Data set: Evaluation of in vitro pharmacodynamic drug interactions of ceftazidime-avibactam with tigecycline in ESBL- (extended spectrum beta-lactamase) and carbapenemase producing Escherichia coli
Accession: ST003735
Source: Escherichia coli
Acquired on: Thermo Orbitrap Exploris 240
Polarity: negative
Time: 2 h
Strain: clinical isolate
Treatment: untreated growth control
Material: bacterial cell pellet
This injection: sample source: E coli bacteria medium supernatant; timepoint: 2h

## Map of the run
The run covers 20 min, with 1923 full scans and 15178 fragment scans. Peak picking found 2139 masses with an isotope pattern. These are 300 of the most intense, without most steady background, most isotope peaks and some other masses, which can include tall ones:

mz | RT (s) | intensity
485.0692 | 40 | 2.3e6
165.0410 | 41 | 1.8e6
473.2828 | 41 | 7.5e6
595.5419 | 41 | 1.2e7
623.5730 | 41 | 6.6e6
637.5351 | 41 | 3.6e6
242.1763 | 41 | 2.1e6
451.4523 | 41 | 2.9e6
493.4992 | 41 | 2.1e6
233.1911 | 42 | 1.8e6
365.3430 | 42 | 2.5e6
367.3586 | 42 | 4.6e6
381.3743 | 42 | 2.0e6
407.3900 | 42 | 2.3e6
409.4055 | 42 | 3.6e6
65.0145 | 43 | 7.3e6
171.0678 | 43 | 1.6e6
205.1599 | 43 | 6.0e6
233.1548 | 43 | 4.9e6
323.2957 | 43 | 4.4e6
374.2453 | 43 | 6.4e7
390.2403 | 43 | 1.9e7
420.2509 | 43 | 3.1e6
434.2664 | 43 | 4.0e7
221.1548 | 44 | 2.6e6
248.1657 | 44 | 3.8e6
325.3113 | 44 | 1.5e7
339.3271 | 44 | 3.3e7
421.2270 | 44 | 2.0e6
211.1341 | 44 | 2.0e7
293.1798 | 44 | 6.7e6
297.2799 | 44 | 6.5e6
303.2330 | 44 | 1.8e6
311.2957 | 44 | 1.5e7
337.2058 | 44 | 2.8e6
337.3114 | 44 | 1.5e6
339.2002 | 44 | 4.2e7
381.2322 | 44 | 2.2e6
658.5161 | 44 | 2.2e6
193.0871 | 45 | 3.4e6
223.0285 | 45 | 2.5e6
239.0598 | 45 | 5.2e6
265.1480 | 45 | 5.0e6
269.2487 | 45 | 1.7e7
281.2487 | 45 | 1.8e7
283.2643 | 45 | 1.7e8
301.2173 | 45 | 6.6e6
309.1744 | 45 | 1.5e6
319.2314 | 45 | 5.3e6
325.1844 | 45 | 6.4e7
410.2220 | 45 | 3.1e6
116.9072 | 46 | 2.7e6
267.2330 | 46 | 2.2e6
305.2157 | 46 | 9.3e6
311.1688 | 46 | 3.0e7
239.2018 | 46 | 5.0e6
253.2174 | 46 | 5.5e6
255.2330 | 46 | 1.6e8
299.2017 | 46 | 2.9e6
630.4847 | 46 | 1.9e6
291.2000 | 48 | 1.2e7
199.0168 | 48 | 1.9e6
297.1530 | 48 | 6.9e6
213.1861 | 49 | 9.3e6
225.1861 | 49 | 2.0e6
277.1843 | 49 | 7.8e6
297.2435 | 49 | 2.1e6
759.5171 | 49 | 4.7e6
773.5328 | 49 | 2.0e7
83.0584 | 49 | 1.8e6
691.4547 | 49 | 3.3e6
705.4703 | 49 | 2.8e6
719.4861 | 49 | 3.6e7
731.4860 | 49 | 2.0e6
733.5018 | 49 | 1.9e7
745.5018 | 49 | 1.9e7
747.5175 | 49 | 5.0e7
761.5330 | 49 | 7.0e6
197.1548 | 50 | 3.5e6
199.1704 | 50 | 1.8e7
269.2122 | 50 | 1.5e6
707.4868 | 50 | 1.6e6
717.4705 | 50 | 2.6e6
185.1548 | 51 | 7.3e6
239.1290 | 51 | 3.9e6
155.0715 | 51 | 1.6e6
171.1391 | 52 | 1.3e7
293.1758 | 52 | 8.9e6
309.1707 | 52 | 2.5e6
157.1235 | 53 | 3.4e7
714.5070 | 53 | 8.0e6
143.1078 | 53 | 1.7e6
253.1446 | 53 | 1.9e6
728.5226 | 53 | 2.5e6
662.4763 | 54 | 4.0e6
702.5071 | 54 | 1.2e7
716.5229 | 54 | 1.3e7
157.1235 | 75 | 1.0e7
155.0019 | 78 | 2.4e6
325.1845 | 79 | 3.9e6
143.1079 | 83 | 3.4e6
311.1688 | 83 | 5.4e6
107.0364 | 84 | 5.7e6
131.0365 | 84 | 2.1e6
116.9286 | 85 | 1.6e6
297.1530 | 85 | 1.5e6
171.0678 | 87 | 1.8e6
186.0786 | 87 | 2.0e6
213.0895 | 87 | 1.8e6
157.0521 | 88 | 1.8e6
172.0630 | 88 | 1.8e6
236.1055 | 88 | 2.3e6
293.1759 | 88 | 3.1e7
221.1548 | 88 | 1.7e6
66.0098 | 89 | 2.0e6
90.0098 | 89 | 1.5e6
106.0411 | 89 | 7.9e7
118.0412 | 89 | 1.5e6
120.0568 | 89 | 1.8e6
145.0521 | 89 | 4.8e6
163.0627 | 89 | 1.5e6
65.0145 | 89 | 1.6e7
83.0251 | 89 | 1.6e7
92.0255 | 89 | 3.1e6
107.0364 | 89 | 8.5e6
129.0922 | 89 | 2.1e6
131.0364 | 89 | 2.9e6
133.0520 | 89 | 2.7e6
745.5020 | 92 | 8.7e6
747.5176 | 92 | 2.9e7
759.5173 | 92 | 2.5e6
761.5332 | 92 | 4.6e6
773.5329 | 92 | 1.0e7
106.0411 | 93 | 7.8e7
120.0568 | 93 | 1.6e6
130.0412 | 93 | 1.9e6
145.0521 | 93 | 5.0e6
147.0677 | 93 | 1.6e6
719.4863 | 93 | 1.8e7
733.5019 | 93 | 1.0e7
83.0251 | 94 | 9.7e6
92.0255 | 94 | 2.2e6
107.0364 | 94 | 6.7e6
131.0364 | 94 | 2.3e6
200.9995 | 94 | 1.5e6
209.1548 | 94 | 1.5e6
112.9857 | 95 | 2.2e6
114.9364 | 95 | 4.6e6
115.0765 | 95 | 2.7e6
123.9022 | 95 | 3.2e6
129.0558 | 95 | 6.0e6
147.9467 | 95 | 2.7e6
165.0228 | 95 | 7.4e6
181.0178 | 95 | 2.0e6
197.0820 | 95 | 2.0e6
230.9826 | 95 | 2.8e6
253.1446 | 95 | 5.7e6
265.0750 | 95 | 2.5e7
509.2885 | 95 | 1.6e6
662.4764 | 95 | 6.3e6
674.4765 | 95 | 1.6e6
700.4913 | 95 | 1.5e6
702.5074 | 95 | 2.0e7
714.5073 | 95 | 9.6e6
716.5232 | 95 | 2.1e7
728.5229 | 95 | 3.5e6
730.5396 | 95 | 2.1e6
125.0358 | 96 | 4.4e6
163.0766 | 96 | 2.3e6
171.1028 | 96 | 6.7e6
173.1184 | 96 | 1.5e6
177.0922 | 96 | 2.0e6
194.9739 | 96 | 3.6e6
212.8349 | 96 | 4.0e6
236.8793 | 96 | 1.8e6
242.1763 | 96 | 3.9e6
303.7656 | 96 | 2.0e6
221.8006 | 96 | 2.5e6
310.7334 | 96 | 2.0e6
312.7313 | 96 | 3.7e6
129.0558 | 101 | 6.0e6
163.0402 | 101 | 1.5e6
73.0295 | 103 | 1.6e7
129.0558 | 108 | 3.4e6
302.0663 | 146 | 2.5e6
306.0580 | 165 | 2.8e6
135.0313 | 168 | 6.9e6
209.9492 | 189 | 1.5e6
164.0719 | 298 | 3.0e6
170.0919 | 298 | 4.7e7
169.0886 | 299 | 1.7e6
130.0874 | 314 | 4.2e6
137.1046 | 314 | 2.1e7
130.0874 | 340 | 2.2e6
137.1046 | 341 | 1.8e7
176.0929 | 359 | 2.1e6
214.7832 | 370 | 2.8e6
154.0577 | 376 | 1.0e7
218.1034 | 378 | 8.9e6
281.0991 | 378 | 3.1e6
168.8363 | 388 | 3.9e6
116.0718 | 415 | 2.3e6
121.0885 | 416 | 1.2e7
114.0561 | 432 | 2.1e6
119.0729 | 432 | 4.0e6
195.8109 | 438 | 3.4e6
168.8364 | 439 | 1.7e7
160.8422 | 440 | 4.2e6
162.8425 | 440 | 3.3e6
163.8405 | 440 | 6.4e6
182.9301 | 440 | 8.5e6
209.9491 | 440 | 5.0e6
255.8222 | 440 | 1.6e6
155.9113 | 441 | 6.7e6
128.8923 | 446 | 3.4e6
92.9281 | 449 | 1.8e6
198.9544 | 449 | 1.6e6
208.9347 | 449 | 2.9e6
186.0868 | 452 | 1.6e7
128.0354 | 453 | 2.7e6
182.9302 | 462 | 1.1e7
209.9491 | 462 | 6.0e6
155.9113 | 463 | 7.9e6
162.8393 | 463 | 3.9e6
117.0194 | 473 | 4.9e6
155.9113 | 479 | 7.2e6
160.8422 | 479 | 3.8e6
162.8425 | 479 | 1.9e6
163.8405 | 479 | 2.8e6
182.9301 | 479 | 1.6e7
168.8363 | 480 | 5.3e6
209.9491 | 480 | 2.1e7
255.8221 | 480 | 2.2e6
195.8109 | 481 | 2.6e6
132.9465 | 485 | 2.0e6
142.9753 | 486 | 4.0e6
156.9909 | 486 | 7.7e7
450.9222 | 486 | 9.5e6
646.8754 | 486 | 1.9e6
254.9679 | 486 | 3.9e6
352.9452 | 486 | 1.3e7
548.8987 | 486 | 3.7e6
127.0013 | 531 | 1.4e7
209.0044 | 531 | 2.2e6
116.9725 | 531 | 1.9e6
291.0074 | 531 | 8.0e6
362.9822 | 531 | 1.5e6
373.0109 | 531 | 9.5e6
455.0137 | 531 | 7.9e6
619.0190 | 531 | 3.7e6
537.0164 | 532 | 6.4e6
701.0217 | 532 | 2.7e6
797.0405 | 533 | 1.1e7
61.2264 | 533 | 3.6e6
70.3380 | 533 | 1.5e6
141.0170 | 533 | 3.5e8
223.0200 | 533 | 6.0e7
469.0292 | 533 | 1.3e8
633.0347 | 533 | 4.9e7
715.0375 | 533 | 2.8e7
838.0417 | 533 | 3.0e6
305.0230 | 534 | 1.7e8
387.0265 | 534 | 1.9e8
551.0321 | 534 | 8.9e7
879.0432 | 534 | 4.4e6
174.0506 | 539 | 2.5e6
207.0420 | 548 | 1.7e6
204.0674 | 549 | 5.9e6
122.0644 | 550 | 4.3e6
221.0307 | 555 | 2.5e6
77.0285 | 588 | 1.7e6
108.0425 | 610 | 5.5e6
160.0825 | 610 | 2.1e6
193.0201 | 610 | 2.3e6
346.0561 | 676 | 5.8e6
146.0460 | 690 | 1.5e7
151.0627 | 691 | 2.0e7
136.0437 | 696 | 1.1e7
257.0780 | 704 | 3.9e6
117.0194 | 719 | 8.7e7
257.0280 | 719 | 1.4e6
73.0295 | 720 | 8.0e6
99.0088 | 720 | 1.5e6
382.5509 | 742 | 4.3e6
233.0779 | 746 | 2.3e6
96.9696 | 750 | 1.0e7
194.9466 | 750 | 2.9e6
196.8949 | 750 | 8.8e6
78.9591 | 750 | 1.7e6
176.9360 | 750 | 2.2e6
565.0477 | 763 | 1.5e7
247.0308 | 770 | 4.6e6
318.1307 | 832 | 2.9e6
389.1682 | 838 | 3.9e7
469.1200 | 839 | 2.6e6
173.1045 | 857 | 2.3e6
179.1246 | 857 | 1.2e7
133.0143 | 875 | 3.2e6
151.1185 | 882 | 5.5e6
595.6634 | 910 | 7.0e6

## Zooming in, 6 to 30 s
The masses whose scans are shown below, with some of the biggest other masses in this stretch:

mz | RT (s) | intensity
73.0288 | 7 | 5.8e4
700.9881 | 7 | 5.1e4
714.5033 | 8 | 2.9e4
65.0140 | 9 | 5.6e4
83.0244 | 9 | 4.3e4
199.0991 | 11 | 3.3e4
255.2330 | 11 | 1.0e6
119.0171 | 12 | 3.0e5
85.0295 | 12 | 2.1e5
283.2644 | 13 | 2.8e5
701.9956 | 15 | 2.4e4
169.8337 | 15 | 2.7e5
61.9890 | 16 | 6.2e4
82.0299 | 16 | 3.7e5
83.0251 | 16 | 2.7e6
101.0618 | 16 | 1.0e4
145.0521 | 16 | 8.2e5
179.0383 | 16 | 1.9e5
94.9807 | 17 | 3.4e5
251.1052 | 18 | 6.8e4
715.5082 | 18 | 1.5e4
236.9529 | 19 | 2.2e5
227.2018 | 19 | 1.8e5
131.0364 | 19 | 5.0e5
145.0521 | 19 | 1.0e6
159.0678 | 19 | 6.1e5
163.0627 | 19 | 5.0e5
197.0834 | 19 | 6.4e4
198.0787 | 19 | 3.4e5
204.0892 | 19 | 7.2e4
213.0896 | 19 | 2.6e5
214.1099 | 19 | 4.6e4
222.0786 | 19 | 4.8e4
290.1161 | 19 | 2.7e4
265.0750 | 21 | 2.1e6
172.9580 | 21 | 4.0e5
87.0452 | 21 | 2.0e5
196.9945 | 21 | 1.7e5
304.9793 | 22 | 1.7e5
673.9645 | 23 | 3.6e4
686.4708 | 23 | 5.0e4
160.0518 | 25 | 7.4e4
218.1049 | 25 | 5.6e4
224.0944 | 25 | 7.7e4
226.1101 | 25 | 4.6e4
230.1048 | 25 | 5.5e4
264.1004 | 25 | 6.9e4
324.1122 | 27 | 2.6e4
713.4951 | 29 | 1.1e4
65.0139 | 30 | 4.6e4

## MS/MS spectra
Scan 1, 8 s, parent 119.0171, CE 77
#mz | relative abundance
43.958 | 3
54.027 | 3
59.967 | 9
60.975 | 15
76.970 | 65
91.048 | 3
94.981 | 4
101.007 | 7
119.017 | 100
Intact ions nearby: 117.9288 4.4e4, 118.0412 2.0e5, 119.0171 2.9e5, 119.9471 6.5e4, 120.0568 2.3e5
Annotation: Tentative composition C4H7O2S-.
Fragment ions: 60.975 = CHOS- (C3H6O lost); 76.970 = CHO2S- (C3H6 lost); 101.007 = C4H5OS- (H2O lost); 119.017 = C4H7O2S- (precursor)

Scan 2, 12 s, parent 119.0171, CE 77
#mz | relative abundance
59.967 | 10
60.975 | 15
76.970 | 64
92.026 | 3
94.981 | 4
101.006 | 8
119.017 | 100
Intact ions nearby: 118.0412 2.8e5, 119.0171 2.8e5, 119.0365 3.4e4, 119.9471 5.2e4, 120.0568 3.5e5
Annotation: Tentative composition C4H7O2S-.
Fragment ions: 60.975 = CHOS- (C3H6O lost); 76.970 = CHO2S- (C3H6 lost); 101.006 = C4H5OS- (H2O lost); 119.017 = C4H7O2S- (precursor)

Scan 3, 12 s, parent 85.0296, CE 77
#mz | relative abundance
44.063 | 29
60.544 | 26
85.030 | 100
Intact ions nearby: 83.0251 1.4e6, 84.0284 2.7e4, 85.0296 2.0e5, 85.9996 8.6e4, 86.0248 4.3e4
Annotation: Tentative composition C4H5O2-. A better scan would help confirm this.

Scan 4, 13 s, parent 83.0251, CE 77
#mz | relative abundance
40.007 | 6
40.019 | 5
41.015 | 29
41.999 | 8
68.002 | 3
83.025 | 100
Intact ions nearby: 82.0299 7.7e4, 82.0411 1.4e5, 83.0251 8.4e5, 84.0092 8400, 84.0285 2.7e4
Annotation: Likely formula C3H4N2O ([M-H]-, ion C3H3N2O-).
Possible structures for C3H4N2O [M-H]- (probability): N-cyanoacetamide, CC(=O)NC#N 25%; other 75%
Fragment ions: 40.019 = C2H2N- (HNCO lost); 41.999 = CNO- (C2H3N lost); 83.025 = C3H3N2O- (precursor)

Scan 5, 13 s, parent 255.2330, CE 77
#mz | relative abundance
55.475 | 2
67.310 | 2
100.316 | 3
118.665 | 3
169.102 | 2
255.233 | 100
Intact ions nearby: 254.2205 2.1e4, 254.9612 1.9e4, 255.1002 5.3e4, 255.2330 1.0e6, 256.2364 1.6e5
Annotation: The ion is C16H31O2-. A better scan would help confirm this.

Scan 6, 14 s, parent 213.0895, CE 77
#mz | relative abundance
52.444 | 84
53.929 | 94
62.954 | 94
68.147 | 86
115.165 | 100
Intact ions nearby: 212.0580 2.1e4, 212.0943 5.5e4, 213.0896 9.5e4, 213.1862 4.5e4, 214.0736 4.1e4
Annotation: The ion is C10H9N6-. A better scan would help confirm this. Some main peaks are unassigned, so the spectrum may be mixed. The spectrum may be mixed.

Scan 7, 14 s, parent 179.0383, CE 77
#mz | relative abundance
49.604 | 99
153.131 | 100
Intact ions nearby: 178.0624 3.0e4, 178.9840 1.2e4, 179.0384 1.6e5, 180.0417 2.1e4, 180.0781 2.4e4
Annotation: Tentative composition C6H11O4S-. A better scan would help confirm this. Some main peaks are unassigned, so the spectrum may be mixed.

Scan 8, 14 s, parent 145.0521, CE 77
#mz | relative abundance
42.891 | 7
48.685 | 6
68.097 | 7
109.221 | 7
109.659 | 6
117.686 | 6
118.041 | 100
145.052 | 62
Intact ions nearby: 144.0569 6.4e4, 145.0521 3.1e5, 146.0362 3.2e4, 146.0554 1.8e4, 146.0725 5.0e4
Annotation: Likely formula C7H6N4 ([M-H]-, ion C7H5N4-). A better scan would help confirm this.
Possible structures for C7H6N4 [M-H]- (probability): 3-(2H-triazol-4-yl)pyridine, c1cncc(-c2cn[nH]n2)c1 46%; other 54%
Fragment ions: 118.041 = C6H4N3- (HCN lost); 145.052 = C7H5N4- (precursor)

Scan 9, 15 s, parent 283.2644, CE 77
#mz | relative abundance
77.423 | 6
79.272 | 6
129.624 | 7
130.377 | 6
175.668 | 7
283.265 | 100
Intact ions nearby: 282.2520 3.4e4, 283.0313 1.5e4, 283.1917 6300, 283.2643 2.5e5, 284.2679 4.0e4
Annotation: The ion is C18H35O2-. A better scan would help confirm this.

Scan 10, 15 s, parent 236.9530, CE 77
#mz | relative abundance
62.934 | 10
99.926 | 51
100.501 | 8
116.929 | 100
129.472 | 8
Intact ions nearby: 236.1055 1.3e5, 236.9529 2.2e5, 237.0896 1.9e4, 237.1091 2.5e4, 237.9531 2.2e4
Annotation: Reads as inorganic or metal-containing ion. A better scan would help confirm this.

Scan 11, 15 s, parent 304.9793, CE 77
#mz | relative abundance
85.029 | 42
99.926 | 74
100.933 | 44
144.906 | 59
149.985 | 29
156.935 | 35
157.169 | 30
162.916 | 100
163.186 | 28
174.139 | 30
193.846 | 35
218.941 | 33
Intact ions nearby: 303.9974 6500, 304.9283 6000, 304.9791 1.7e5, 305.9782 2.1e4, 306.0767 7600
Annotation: Reads as inorganic or metal-containing ion.

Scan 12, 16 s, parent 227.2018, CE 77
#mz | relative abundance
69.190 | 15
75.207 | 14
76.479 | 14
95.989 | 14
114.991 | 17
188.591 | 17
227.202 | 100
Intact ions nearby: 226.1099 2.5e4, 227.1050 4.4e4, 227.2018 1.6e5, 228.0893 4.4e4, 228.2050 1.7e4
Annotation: The ion is C14H27O2-. A better scan would help confirm this.

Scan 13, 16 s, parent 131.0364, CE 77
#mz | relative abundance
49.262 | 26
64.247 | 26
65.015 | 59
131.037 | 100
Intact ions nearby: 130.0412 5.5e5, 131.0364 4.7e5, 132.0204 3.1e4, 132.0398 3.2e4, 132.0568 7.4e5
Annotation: The ion is C6H3N4-. A better scan would help confirm this.
Fragment ions: 65.015 = C3HN2- (C3H2N2 lost); 131.037 = C6H3N4- (precursor)

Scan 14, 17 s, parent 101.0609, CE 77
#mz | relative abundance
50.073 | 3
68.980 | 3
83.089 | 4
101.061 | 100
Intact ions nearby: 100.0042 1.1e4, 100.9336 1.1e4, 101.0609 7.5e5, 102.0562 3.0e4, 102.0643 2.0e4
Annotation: The ion is C5H9O2-.

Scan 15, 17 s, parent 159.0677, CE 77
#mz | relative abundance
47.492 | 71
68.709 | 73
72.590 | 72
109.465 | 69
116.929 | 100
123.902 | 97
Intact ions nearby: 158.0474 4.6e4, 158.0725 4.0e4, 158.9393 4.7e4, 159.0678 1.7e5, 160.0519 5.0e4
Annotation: The ion is C8H7N4-. A better scan would help confirm this. Some main peaks are unassigned, so the spectrum may be mixed.

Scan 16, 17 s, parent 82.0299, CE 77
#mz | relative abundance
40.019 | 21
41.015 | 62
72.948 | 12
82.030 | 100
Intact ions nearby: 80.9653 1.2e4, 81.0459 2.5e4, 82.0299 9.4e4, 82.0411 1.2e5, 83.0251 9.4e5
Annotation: Tentative composition C4H4NO-. A better scan would help confirm this. The spectrum may be mixed.

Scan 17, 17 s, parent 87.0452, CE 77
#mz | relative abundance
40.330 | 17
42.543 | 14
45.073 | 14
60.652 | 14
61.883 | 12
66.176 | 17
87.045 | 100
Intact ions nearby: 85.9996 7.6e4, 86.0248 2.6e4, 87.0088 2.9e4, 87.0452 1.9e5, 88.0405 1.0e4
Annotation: Tentative composition C4H7O2-. A better scan would help confirm this.

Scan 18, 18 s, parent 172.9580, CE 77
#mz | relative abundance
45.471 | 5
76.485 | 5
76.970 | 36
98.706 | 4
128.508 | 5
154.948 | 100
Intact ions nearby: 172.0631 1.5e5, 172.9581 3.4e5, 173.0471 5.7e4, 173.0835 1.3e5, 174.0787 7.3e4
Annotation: The ion is C2H5O5S2-. A better scan would help confirm this.
Fragment ions: 76.970 = CHO2S- (CH4O3S lost); 154.948 = C2H3O4S2- (H2O lost)

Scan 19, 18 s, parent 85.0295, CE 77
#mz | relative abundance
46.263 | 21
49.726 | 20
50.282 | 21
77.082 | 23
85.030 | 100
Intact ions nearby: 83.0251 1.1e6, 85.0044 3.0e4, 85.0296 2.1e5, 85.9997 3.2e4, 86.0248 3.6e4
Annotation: Tentative composition C4H5O2-. A better scan would help confirm this.

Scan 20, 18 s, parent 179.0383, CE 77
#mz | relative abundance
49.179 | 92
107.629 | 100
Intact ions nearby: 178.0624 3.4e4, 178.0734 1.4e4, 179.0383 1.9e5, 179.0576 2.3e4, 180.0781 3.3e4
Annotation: Tentative composition C6H11O4S-. A better scan would help confirm this. Some main peaks are unassigned, so the spectrum may be mixed.

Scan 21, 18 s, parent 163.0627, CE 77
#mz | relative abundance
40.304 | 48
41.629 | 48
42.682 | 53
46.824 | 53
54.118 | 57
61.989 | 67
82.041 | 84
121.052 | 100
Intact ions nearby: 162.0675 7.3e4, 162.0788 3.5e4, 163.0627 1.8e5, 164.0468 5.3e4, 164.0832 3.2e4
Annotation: Tentative composition C7H7N4O-. Some main peaks are unassigned, so the spectrum may be mixed.

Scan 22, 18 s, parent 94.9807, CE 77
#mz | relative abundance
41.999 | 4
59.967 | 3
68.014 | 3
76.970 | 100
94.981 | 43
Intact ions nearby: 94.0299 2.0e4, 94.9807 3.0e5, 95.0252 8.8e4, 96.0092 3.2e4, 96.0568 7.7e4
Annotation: Likely formula CH4O3S ([M-H]-, ion CH3O3S-). A better scan would help confirm this.
Possible structures for CH4O3S [M-H]- (probability): Methanesulfonic acid, CS(=O)(=O)O 29%; C=S(=O)(O)O 5%; hydroxymethanesulfinic acid, O=S(O)CO 3%; other 63%
Fragment ions: 76.970 = CHO2S- (H2O lost); 94.981 = CH3O3S- (precursor)

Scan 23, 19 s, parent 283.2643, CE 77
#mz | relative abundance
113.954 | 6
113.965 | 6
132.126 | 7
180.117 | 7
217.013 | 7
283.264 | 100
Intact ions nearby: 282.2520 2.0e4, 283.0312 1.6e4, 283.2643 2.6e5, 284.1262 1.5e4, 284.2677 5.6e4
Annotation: Tentative composition C18H35O2-.

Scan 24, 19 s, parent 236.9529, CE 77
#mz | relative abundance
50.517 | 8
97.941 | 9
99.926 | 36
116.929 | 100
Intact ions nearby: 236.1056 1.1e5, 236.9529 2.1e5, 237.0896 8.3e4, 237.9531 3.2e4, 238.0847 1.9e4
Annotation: Reads as inorganic or metal-containing ion. A better scan would help confirm this.

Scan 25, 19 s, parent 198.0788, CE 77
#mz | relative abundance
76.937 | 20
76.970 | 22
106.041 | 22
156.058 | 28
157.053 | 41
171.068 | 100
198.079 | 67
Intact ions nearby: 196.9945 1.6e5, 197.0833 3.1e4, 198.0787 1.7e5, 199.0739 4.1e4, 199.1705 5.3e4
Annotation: Likely formula C10H9N5 ([M-H]-, ion C10H8N5-).
Fragment ions: 106.041 = C5H4N3- (C5H4N2 lost); 157.053 = C8H5N4- (C2H3N lost); 171.068 = C9H7N4- (HCN lost); 198.079 = C10H8N5- (precursor)

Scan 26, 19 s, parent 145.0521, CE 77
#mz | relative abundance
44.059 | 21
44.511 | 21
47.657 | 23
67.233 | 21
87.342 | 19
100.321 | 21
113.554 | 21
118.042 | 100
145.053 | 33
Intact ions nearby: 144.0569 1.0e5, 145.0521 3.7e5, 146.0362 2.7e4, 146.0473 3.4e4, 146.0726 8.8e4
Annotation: The ion is C7H5N4-. A better scan would help confirm this. Some main peaks are unassigned, so the spectrum may be mixed.

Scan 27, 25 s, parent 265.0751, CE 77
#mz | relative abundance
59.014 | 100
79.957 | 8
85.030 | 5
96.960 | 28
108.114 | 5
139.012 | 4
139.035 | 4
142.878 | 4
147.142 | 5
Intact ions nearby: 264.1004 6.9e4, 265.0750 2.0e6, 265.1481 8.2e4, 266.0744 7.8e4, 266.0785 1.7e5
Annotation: Likely formula C10H18O6S ([M-H]-, ion C10H17O6S-). A better scan would help confirm this.
Fragment ions: 59.014 = C2H3O2-; 85.030 = C4H5O2- (C6H12O4S lost); 96.960 = HO4S- (C10H16O2 lost)

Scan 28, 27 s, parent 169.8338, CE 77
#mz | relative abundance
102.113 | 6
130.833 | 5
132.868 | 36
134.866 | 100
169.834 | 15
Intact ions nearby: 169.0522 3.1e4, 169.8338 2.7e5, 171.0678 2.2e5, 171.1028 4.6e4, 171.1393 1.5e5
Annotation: Reads as inorganic or metal-containing ion.

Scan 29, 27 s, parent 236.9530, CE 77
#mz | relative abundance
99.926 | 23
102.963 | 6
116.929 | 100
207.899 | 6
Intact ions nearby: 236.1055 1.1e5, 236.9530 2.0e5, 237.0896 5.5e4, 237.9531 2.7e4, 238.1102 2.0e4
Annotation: Reads as inorganic or metal-containing ion.

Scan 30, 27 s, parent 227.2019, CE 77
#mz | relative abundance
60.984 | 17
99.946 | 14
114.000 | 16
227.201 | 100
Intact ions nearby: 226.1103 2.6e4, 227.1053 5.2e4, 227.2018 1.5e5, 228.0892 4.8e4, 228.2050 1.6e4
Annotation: The ion is C14H27O2-.

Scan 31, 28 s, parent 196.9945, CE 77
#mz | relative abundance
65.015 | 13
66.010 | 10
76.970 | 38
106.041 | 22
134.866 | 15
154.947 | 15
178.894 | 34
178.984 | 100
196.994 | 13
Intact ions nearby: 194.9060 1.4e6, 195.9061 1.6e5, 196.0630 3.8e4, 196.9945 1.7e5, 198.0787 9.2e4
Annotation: Reads as inorganic or metal-containing ion.

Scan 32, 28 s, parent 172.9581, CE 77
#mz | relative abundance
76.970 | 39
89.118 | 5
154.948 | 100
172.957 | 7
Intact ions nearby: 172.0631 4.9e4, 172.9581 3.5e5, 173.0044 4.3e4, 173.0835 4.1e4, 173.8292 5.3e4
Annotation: Tentative composition C2H5O5S2-. A better scan would help confirm this.
Fragment ions: 76.970 = CHO2S- (CH4O3S lost); 154.948 = C2H3O4S2- (H2O lost); 172.957 = C2H5O5S2- (precursor)

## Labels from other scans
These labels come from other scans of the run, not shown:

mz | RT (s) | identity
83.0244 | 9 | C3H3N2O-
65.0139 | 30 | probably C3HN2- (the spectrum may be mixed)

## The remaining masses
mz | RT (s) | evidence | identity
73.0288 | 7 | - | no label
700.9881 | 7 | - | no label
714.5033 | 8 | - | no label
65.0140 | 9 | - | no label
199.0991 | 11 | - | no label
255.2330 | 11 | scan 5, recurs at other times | probably C16H31O2- (perhaps background, or a peak's tail)
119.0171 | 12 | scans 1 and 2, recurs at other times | tentatively C4H7O2S- (perhaps background, or a peak's tail)
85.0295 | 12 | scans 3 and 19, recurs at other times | tentatively C4H5O2- (perhaps background, or a peak's tail)
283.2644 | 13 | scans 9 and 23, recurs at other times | probably C18H35O2- (perhaps background, or a peak's tail)
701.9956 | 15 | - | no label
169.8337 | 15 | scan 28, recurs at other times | probably an inorganic or metal-containing ion (perhaps background, or a peak's tail)
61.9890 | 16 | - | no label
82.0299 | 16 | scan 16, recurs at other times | tentatively C4H4NO- (the spectrum may be mixed) (perhaps background, or a peak's tail)
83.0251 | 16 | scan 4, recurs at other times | probably C3H4N2O [M-H]- (perhaps background, or a peak's tail)
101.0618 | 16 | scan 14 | probably C5H9O2-
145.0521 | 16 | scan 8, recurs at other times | probably C7H6N4 [M-H]- (perhaps background, or a peak's tail)
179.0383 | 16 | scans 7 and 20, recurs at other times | tentatively C6H11O4S- (the spectrum may be mixed) (perhaps background, or a peak's tail)
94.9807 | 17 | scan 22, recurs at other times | probably CH4O3S [M-H]- (perhaps background, or a peak's tail)
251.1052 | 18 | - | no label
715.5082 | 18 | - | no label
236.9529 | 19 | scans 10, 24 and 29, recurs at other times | probably an inorganic or metal-containing ion (perhaps background, or a peak's tail)
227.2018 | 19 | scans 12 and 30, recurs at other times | probably C14H27O2- (perhaps background, or a peak's tail)
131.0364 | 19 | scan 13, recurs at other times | probably C6H3N4- (perhaps background, or a peak's tail)
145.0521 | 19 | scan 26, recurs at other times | probably C7H5N4- (the spectrum may be mixed) (perhaps background, or a peak's tail)
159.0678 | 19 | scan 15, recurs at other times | probably C8H7N4- (the spectrum may be mixed) (perhaps background, or a peak's tail)
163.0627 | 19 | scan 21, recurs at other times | tentatively C7H7N4O- (the spectrum may be mixed) (perhaps background, or a peak's tail)
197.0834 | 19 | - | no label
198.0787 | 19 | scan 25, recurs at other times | probably C10H9N5 [M-H]- (perhaps background, or a peak's tail)
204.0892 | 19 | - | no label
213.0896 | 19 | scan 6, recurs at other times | probably C10H9N6- (the spectrum may be mixed) (perhaps background, or a peak's tail)
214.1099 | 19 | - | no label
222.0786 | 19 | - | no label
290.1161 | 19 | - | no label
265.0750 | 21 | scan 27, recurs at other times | probably C10H18O6S [M-H]- (perhaps background, or a peak's tail)
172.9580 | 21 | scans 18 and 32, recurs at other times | probably C2H5O5S2- (perhaps background, or a peak's tail)
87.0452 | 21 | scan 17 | tentatively C4H7O2-
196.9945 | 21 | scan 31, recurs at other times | probably an inorganic or metal-containing ion (perhaps background, or a peak's tail)
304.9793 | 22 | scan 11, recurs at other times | probably an inorganic or metal-containing ion (perhaps background, or a peak's tail)
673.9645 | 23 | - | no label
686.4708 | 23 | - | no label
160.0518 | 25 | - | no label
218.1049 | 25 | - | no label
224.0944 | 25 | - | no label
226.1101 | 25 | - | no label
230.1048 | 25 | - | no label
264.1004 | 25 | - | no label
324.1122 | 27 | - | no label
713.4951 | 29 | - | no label